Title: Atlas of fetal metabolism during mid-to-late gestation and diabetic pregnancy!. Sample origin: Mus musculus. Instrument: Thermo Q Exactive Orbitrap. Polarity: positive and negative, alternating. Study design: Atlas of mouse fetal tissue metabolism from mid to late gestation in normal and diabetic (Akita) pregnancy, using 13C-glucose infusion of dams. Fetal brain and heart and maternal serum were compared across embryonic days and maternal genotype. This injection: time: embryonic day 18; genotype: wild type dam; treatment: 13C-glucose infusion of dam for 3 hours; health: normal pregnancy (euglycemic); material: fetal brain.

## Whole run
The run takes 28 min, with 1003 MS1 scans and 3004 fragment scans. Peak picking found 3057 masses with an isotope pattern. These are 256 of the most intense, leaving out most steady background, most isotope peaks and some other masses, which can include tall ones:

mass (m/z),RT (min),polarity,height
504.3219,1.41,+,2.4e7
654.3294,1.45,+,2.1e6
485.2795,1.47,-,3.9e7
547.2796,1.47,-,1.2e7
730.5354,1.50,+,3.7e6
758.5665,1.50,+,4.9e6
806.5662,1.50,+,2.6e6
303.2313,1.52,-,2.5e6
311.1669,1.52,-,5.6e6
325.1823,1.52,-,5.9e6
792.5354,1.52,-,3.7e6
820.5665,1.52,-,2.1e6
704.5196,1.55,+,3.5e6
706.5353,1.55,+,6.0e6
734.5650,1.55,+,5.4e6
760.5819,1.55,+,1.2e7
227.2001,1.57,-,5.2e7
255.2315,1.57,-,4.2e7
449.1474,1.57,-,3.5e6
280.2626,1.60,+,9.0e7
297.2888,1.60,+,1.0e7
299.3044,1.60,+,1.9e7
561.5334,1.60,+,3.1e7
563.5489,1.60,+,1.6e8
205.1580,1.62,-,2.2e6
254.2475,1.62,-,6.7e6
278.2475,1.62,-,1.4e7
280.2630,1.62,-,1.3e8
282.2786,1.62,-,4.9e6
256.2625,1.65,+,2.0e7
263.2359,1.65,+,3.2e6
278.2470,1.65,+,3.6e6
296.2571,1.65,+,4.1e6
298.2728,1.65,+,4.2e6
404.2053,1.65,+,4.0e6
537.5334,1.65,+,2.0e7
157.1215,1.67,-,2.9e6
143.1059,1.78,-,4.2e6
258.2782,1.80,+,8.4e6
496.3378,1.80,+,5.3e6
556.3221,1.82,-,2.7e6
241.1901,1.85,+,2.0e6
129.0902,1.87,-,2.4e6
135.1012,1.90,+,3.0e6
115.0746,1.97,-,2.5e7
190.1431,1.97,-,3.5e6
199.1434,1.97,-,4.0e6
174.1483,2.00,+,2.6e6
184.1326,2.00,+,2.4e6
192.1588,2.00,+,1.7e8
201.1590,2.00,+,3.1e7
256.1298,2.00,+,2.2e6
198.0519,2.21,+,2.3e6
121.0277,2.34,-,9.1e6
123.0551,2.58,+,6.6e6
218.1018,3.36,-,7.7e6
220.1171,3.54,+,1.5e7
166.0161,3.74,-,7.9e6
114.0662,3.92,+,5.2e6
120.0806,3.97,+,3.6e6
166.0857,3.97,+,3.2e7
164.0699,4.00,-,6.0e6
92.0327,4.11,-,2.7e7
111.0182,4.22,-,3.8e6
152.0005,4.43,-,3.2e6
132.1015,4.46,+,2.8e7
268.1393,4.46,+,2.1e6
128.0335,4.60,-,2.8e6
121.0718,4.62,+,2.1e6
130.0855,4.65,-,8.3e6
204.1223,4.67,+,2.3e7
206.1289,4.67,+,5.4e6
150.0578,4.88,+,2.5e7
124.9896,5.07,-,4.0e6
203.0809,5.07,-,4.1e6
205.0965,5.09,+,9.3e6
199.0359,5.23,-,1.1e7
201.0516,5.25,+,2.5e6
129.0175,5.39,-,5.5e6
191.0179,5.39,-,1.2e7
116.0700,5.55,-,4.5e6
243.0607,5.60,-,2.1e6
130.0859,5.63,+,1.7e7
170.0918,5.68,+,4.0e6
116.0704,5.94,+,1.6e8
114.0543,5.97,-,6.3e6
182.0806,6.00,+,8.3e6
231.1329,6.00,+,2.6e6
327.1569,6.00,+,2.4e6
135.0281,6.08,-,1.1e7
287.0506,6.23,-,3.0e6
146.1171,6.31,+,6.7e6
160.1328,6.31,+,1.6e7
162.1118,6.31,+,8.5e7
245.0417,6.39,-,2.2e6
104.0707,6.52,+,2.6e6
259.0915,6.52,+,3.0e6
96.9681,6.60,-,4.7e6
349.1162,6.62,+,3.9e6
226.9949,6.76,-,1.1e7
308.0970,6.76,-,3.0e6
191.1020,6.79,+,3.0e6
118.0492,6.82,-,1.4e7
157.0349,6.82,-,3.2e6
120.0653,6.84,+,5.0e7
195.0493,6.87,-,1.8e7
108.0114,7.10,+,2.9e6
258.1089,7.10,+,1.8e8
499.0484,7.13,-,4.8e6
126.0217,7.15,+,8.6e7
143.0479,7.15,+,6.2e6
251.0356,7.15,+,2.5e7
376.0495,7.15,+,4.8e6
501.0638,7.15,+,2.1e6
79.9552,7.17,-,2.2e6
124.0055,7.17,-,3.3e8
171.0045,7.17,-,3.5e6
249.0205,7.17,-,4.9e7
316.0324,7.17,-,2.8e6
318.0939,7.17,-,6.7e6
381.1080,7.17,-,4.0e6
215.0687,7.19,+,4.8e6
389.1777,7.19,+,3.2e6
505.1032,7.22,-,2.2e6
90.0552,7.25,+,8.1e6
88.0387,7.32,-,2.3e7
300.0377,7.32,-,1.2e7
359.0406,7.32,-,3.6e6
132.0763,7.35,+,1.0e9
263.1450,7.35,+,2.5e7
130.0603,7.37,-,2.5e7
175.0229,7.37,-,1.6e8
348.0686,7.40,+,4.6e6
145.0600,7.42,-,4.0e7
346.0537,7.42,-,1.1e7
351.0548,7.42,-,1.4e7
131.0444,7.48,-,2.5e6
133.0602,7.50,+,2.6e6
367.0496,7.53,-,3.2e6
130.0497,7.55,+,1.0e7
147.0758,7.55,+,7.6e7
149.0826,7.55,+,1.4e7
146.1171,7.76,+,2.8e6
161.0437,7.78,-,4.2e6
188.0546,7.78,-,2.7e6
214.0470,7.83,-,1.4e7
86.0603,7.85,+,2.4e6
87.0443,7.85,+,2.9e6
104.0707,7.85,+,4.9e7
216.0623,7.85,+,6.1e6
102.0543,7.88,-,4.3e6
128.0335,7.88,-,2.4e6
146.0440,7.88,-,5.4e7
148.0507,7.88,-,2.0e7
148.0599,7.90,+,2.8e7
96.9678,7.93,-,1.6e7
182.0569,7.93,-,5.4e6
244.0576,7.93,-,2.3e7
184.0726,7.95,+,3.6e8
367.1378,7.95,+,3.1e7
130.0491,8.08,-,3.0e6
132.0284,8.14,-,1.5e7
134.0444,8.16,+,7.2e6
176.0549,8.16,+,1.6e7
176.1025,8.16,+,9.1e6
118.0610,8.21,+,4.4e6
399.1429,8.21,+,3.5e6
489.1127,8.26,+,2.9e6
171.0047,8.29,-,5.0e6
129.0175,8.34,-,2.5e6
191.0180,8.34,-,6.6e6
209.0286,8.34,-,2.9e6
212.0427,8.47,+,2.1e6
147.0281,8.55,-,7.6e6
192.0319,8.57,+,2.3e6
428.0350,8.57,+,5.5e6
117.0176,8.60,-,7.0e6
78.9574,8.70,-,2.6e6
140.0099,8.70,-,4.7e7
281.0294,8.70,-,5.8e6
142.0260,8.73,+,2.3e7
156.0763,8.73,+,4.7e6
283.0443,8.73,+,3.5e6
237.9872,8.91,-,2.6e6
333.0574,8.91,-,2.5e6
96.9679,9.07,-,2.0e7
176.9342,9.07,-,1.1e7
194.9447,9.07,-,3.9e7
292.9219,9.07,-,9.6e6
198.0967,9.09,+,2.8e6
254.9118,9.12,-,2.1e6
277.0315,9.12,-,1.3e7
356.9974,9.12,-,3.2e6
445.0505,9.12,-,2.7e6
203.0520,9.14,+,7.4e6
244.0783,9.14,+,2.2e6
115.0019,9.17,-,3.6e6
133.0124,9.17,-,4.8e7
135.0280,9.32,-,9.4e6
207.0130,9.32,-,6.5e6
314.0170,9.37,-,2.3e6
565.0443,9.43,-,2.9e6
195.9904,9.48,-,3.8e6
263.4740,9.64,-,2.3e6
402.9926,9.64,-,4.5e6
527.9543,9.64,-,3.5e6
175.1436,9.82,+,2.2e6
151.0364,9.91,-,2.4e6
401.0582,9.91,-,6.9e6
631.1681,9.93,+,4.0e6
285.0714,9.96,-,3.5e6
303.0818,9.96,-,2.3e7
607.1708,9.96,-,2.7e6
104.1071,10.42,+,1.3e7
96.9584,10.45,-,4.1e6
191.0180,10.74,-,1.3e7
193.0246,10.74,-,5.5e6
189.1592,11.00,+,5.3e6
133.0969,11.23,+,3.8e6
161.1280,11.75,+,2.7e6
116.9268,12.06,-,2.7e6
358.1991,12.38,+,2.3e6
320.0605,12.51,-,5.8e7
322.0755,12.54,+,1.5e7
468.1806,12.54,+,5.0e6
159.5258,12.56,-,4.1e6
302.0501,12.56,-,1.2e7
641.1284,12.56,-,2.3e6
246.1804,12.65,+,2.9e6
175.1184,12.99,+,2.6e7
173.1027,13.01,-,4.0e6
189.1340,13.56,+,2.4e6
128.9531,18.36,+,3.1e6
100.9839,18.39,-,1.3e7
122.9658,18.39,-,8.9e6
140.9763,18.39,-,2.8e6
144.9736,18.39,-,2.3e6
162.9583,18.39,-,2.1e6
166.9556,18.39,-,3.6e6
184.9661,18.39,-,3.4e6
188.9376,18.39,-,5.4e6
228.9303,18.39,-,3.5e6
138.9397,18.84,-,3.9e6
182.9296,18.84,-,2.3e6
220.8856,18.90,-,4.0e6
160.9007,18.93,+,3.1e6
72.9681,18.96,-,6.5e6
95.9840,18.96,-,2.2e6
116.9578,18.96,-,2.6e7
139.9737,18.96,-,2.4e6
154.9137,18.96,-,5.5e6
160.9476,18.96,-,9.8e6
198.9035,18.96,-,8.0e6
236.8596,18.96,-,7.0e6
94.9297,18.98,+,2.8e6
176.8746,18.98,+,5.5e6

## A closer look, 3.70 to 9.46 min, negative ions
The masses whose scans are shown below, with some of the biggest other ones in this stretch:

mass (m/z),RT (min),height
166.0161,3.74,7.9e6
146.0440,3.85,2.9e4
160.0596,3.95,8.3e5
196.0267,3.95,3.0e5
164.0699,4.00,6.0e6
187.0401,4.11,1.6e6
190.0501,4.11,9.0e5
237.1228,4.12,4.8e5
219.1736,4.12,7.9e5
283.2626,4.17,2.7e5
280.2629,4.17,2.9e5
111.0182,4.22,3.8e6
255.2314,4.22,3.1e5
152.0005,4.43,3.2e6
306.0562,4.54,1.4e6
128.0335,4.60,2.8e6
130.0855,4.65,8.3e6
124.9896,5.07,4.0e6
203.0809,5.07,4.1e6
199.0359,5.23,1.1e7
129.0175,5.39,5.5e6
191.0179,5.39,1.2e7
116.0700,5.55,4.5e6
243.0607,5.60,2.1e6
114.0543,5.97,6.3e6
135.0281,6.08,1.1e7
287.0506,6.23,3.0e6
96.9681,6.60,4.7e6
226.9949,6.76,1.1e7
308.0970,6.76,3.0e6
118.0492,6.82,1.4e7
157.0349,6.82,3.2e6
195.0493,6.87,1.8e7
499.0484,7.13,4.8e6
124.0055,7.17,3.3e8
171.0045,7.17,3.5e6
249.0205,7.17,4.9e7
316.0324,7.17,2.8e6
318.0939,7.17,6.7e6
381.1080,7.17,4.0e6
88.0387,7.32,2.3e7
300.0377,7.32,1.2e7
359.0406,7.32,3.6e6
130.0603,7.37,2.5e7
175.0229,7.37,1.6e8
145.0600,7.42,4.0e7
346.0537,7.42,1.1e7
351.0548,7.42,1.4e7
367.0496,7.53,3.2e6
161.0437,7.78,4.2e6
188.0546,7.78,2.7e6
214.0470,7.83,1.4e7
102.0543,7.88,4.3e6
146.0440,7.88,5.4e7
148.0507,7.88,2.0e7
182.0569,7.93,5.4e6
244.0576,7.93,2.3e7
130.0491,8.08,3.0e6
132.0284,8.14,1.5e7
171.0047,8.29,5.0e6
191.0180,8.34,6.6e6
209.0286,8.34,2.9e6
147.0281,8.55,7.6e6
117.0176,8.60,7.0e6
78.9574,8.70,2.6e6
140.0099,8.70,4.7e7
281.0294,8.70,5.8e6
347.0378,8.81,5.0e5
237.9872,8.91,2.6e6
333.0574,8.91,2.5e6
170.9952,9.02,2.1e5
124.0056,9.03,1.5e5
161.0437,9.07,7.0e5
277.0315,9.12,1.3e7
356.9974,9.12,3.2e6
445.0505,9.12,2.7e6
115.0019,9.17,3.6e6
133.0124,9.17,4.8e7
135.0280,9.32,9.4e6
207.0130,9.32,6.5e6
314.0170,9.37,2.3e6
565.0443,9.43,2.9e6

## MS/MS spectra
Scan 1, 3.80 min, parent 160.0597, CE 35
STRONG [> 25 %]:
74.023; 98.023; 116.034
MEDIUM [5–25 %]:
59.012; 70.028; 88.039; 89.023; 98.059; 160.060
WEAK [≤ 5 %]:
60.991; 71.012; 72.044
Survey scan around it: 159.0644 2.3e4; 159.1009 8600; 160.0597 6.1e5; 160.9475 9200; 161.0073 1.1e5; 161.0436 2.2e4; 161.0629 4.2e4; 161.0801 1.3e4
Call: [M-H]- of C6H11NO4, probably N-acetyl-threonine, CC(=O)NC(C(=O)O)C(C)O. Much of the strong signal is not assigned to this ion.

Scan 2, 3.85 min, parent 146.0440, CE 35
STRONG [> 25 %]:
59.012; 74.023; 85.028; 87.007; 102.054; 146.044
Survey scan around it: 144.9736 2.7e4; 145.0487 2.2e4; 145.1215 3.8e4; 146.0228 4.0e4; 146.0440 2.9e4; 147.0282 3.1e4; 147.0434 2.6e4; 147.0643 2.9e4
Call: Precursor loses CO2 to 102.054. Best ion formula, uncertain: C5H8NO4-. May be an in-source fragment. The spectrum may be mixed.

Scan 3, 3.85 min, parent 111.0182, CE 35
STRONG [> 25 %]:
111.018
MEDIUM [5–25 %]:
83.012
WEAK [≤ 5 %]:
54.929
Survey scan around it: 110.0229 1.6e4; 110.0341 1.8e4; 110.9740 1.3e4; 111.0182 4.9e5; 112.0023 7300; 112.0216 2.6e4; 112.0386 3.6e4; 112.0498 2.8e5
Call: Likely inorganic or metal-containing ion. This scan alone may not settle the call.

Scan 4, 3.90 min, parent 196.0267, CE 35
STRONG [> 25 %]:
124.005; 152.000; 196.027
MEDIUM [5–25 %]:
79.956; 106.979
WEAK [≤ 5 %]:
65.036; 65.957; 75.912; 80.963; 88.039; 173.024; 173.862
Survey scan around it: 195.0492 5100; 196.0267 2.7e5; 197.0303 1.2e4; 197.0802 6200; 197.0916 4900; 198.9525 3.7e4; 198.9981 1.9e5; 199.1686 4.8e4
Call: Likely formula C5H11NO5S ([M-H]-, ion C5H10NO5S-).

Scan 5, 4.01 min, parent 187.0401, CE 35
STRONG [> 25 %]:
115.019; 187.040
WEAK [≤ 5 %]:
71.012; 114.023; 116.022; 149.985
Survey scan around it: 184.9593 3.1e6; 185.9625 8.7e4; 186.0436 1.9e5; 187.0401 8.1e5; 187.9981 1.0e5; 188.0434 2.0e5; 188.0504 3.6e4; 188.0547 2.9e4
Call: Formula candidates: C11H7O3- 0.74. The first would be C11H8O3 as [M-H]-. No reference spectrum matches.

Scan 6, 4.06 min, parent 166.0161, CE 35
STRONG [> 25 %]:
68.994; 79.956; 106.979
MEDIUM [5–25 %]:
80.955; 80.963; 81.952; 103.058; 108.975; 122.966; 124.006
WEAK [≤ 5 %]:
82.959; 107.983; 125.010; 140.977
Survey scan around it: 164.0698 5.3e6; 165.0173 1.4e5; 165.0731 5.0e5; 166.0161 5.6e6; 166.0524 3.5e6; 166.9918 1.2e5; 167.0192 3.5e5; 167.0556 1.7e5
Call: Likely inorganic or metal-containing ion.

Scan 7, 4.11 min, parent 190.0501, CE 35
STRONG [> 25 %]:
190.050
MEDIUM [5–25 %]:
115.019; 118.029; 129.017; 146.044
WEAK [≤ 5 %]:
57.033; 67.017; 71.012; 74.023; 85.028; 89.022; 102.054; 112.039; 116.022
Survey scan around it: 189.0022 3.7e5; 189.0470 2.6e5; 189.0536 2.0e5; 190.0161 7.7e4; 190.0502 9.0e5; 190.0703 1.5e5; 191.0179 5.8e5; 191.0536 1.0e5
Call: Precursor loses C2H5NO2 to 115.019. Likely formula C10H9NO3 ([M-H]-, ion C10H8NO3-).

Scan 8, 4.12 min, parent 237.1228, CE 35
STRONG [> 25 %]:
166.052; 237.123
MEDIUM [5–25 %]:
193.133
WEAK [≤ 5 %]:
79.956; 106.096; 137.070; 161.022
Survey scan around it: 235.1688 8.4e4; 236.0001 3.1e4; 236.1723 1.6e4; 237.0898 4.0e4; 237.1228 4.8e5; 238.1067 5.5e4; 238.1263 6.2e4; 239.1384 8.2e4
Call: Precursor loses CO2 to 193.133. Best ion formula, uncertain: C12H17N2O3-. This scan alone may not settle the call.

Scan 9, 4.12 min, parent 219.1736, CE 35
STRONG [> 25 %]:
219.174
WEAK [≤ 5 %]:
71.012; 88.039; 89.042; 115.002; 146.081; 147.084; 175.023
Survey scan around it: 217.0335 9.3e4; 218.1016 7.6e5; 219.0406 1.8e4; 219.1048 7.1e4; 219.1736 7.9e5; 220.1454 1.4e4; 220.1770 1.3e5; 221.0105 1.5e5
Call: The ion is C15H23O-. This scan alone may not settle the call.

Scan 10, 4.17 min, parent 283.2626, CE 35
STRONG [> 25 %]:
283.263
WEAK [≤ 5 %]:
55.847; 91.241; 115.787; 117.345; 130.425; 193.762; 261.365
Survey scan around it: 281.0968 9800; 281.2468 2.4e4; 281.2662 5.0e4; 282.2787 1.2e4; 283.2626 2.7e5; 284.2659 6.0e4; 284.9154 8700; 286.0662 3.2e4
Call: Best ion formula, uncertain: C18H35O2-. This scan alone may not settle the call.

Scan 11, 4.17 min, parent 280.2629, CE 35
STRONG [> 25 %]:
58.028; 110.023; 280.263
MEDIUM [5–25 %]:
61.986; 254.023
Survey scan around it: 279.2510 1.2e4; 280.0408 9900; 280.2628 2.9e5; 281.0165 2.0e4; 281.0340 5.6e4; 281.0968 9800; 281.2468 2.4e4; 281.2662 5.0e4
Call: The ion is C18H34NO-. This scan alone may not settle the call. Much of the strong signal is not assigned to this ion.

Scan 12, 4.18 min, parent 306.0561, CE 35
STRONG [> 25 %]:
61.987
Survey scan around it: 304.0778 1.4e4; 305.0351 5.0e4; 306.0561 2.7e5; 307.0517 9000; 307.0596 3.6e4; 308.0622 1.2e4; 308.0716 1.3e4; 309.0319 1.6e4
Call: Likely inorganic or metal-containing ion. This scan alone may not settle the call.

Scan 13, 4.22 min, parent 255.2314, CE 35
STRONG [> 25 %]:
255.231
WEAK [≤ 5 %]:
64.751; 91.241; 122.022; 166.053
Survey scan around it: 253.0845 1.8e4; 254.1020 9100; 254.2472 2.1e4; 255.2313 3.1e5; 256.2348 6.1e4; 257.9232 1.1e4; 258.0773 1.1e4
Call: Best ion formula, uncertain: C16H31O2-. This scan alone may not settle the call.

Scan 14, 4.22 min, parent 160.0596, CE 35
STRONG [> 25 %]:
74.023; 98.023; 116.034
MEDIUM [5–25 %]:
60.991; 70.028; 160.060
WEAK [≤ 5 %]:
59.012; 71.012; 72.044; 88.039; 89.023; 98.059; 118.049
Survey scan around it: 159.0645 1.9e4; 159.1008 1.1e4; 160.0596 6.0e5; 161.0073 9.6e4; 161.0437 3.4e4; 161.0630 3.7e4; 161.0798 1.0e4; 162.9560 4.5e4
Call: [M-H]- of C6H11NO4, probably N-acetyl-threonine, CC(=O)NC(C(=O)O)C(C)O. Much of the strong signal is not assigned to this ion.

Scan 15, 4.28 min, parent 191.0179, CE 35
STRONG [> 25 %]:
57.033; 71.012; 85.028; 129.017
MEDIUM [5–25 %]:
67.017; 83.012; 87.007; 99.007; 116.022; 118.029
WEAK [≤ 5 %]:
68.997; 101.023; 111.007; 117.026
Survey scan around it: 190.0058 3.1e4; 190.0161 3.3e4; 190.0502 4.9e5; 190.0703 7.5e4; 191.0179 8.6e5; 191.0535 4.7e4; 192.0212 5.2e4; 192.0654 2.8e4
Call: The ion is C6H7O7-. Much of the strong signal is not assigned to this ion.

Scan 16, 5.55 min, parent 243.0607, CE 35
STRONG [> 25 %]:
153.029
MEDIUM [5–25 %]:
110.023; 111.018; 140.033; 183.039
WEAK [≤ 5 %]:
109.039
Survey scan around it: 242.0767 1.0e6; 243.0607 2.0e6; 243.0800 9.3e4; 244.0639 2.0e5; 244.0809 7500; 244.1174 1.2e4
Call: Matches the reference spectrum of Pseudouridine. Formula C9H12N2O6, ion [M-H]-, structure OCC1OC(c2cnc(O)nc2O)C(O)C1O.

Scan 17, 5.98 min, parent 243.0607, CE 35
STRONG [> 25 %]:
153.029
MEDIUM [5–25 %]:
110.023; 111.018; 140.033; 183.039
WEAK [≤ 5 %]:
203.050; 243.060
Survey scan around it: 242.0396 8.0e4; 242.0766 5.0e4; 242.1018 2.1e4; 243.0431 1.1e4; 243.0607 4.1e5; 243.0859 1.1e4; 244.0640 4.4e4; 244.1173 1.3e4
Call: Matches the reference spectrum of Pseudouridine. Formula C9H12N2O6, ion [M-H]-, structure OCC1OC(c2cnc(O)nc2O)C(O)C1O. Class: Nucleoside and nucleotide analogues.

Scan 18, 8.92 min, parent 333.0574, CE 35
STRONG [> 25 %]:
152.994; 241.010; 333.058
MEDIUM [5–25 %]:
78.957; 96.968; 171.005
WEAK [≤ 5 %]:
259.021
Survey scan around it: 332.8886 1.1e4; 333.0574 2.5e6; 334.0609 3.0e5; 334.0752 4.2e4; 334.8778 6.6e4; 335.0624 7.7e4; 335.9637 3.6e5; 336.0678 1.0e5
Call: Precursor loses C6H10O5 to 171.005, C6H12O6 to 152.994. Formula candidates: C11H13N2O10- 0.39; C12H17N2O5S2- 0.11. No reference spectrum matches.

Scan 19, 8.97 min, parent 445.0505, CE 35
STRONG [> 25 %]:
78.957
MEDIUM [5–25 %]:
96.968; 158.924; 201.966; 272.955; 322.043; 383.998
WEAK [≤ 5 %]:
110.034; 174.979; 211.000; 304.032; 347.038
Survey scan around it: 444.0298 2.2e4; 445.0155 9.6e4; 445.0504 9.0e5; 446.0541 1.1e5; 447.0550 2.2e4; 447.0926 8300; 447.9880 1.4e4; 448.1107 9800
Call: [M-H]- of C11H20N4O11P2, probably Cdp-ethanolamine, NCCOP(=O)(O)OP(=O)(O)OCC1OC(n2ccc(N)nc2=O)C(O)C1O. Much of the strong signal is not assigned to this ion.

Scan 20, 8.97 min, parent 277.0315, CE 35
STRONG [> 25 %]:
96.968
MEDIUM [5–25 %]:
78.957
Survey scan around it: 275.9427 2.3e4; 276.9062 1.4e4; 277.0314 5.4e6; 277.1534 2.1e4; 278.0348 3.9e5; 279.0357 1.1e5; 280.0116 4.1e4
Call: Precursor loses C6H12O6 to 96.968. The ion is C6H14O10P-. Much of the strong signal is not assigned to this ion.

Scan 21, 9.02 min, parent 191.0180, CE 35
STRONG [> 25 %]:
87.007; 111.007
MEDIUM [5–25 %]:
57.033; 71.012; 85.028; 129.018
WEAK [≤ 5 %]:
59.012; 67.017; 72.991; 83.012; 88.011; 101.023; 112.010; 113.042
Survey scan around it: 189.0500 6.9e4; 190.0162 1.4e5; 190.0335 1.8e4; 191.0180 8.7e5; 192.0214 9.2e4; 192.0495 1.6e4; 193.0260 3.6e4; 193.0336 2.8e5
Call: Likely formula C6H8O7 ([M-H]-, ion C6H7O7-). Much of the strong signal is not assigned to this ion.

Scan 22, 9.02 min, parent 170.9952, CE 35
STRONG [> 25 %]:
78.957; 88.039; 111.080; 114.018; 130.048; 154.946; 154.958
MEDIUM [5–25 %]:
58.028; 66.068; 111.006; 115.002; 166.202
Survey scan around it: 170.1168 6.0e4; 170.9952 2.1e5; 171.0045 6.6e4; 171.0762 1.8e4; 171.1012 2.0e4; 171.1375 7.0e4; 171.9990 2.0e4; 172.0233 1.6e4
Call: Best ion formula, uncertain: C3H6O6P-. The selected precursor is its M+2 isotope peak.

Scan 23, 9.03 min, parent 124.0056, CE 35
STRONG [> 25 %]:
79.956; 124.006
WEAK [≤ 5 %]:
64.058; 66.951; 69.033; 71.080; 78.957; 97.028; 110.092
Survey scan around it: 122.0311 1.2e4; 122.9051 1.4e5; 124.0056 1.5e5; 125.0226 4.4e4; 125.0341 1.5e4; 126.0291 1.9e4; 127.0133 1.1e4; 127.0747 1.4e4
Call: Likely inorganic or metal-containing ion.

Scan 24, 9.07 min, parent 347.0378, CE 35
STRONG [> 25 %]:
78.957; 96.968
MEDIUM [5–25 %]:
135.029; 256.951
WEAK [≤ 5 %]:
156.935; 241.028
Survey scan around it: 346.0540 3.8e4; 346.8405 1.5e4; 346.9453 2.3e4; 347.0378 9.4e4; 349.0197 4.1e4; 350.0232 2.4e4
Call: Best ion formula, uncertain: C10H12N4O8P-. This scan alone may not settle the call. Much of the strong signal is not assigned to this ion.

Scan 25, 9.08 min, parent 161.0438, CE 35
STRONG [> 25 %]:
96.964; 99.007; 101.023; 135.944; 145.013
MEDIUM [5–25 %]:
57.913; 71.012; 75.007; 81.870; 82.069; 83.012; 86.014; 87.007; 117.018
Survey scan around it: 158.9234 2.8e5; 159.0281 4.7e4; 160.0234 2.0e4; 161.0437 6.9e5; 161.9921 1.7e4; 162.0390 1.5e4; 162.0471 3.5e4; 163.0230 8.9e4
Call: Precursor loses C2H4O2 to 101.023. Best ion formula, uncertain: C6H9O5-. This scan alone may not settle the call. Much of the strong signal is not assigned to this ion.

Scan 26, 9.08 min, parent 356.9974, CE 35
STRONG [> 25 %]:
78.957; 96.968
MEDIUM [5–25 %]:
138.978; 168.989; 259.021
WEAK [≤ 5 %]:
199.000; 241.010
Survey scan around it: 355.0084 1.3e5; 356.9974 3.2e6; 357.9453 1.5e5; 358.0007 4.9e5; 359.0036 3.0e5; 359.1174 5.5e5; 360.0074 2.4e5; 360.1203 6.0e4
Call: Precursor loses H3PO4 to 259.021. The ion is C6H15O13P2-. Another ion of the same compound would help confirm this. Much of the strong signal is not assigned to this ion.

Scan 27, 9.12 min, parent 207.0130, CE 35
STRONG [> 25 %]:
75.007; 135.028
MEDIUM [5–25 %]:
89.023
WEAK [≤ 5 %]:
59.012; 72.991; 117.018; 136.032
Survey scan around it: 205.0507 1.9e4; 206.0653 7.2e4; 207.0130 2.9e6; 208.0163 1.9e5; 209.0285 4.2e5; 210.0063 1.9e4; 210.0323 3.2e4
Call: Best ion formula, uncertain: C6H7O8-. This scan alone may not settle the call. Much of the strong signal is not assigned to this ion.

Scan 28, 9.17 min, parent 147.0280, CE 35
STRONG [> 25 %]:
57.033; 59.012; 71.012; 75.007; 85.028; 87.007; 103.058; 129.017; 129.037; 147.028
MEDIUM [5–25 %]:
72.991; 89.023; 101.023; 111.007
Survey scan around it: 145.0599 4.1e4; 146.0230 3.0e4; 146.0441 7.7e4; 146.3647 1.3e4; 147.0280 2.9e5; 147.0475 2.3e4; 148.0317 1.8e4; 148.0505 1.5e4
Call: Precursor loses H2O to 129.017, 2 H2O to 111.007, CH2O2 to 101.023, C2H4O2 to 87.007. No formula scored well. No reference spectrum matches.

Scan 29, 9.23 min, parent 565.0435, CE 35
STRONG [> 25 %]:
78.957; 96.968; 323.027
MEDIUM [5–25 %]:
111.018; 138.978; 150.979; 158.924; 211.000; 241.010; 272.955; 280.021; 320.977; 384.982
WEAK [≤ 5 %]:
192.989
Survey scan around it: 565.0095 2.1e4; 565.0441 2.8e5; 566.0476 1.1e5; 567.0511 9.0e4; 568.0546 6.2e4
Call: The ion is C15H23N2O17P2-. Much of the strong signal is not assigned to this ion.

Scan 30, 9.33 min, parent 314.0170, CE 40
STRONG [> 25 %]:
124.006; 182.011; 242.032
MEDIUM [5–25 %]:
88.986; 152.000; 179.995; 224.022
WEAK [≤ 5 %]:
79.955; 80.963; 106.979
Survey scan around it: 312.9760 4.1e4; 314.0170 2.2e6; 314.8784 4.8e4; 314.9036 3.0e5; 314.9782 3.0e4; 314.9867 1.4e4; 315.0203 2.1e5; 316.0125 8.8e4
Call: Assigned ions: 242.032 C6H12NO7S-, 224.022 C6H10NO6S-. The ion is C8H12NO10S-.

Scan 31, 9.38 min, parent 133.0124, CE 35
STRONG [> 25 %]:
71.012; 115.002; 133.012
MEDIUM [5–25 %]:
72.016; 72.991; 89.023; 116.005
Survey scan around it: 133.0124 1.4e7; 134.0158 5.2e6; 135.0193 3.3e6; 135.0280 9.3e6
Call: Precursor loses H2O to 115.002, C2H4O2 to 72.991. No formula scored well. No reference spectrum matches.

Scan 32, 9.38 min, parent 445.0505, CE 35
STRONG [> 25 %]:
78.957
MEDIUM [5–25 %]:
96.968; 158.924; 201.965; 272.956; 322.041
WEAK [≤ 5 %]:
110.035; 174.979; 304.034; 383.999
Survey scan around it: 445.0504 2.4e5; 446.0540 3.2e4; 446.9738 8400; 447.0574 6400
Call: Fragment formulas: 272.956 C5H7O9P2-, 201.965 C4HN3O5P-. [M-H]- of C11H20N4O11P2, probably Cdp-ethanolamine, NCCOP(=O)(O)OP(=O)(O)OCC1OC(n2ccc(N)nc2=O)C(O)C1O. Much of the strong signal is not assigned to this ion.

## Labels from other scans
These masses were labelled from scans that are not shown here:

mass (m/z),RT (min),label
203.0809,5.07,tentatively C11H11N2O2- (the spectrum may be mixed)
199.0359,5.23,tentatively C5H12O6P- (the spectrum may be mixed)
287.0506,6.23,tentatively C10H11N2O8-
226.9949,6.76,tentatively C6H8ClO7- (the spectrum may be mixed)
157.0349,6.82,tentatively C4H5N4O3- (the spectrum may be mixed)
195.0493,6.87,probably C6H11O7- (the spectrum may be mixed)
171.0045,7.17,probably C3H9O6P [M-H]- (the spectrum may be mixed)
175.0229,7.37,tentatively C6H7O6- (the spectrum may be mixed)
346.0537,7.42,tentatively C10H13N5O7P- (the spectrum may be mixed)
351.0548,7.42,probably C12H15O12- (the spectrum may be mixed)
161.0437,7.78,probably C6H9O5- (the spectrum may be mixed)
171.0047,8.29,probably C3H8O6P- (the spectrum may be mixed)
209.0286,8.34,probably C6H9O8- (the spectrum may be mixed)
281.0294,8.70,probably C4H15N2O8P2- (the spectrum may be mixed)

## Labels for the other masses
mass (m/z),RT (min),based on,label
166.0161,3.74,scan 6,probably an inorganic or metal-containing ion
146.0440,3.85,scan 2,tentatively C5H8NO4- (the spectrum may be mixed)
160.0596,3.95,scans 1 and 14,"likely N-acetyl-threonine, C6H11NO4 [M-H]- (the spectrum may be mixed)"
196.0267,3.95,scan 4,probably C5H11NO5S [M-H]-
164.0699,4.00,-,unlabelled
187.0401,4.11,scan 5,unlabelled
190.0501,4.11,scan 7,probably C10H9NO3 [M-H]-
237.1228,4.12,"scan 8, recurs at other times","tentatively C12H17N2O3- (perhaps background, or a peak's tail)"
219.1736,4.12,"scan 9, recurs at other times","probably C15H23O- (perhaps background, or a peak's tail)"
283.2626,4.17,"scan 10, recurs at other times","tentatively C18H35O2- (perhaps background, or a peak's tail)"
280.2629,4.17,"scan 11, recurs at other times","probably C18H34NO- (the spectrum may be mixed) (perhaps background, or a peak's tail)"
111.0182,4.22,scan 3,probably an inorganic or metal-containing ion
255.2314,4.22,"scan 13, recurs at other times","tentatively C16H31O2- (perhaps background, or a peak's tail)"
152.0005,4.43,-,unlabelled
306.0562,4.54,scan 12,probably an inorganic or metal-containing ion
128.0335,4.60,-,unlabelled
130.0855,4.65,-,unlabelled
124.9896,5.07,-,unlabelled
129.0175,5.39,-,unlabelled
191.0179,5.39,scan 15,probably C6H7O7- (the spectrum may be mixed)
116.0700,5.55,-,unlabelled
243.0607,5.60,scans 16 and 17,"putatively Pseudouridine, C9H12N2O6 [M-H]-"
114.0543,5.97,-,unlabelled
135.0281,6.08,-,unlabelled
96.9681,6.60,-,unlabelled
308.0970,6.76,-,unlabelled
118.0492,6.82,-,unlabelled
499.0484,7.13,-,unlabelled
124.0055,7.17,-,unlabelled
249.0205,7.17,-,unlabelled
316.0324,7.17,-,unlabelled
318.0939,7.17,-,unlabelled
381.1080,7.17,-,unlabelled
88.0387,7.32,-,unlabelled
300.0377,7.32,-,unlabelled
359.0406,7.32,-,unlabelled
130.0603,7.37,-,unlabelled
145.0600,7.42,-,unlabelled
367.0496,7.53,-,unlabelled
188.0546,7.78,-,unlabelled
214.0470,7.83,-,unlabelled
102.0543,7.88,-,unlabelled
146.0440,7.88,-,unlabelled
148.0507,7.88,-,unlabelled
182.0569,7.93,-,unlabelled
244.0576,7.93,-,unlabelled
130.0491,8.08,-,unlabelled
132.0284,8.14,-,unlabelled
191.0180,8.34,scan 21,probably C6H8O7 [M-H]- (the spectrum may be mixed)
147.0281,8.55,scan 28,unlabelled
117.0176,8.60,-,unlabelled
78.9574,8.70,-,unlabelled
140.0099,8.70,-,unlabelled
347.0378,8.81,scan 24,tentatively C10H12N4O8P- (the spectrum may be mixed)
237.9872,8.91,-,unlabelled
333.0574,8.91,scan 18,unlabelled
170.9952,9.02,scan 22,perhaps an isotope peak of C3H6O6P-
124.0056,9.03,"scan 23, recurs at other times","probably an inorganic or metal-containing ion (perhaps background, or a peak's tail)"
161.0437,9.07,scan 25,tentatively C6H9O5- (the spectrum may be mixed)
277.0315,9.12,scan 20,probably C6H14O10P- (the spectrum may be mixed)
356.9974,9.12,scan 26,probably C6H15O13P2- (the spectrum may be mixed)
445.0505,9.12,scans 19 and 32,"likely Cdp-ethanolamine, C11H20N4O11P2 [M-H]- (the spectrum may be mixed)"
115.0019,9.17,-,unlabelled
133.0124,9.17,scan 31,unlabelled
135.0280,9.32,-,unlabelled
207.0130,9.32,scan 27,tentatively C6H7O8- (the spectrum may be mixed)
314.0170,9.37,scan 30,probably C8H12NO10S-
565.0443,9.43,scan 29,probably C15H23N2O17P2- (the spectrum may be mixed)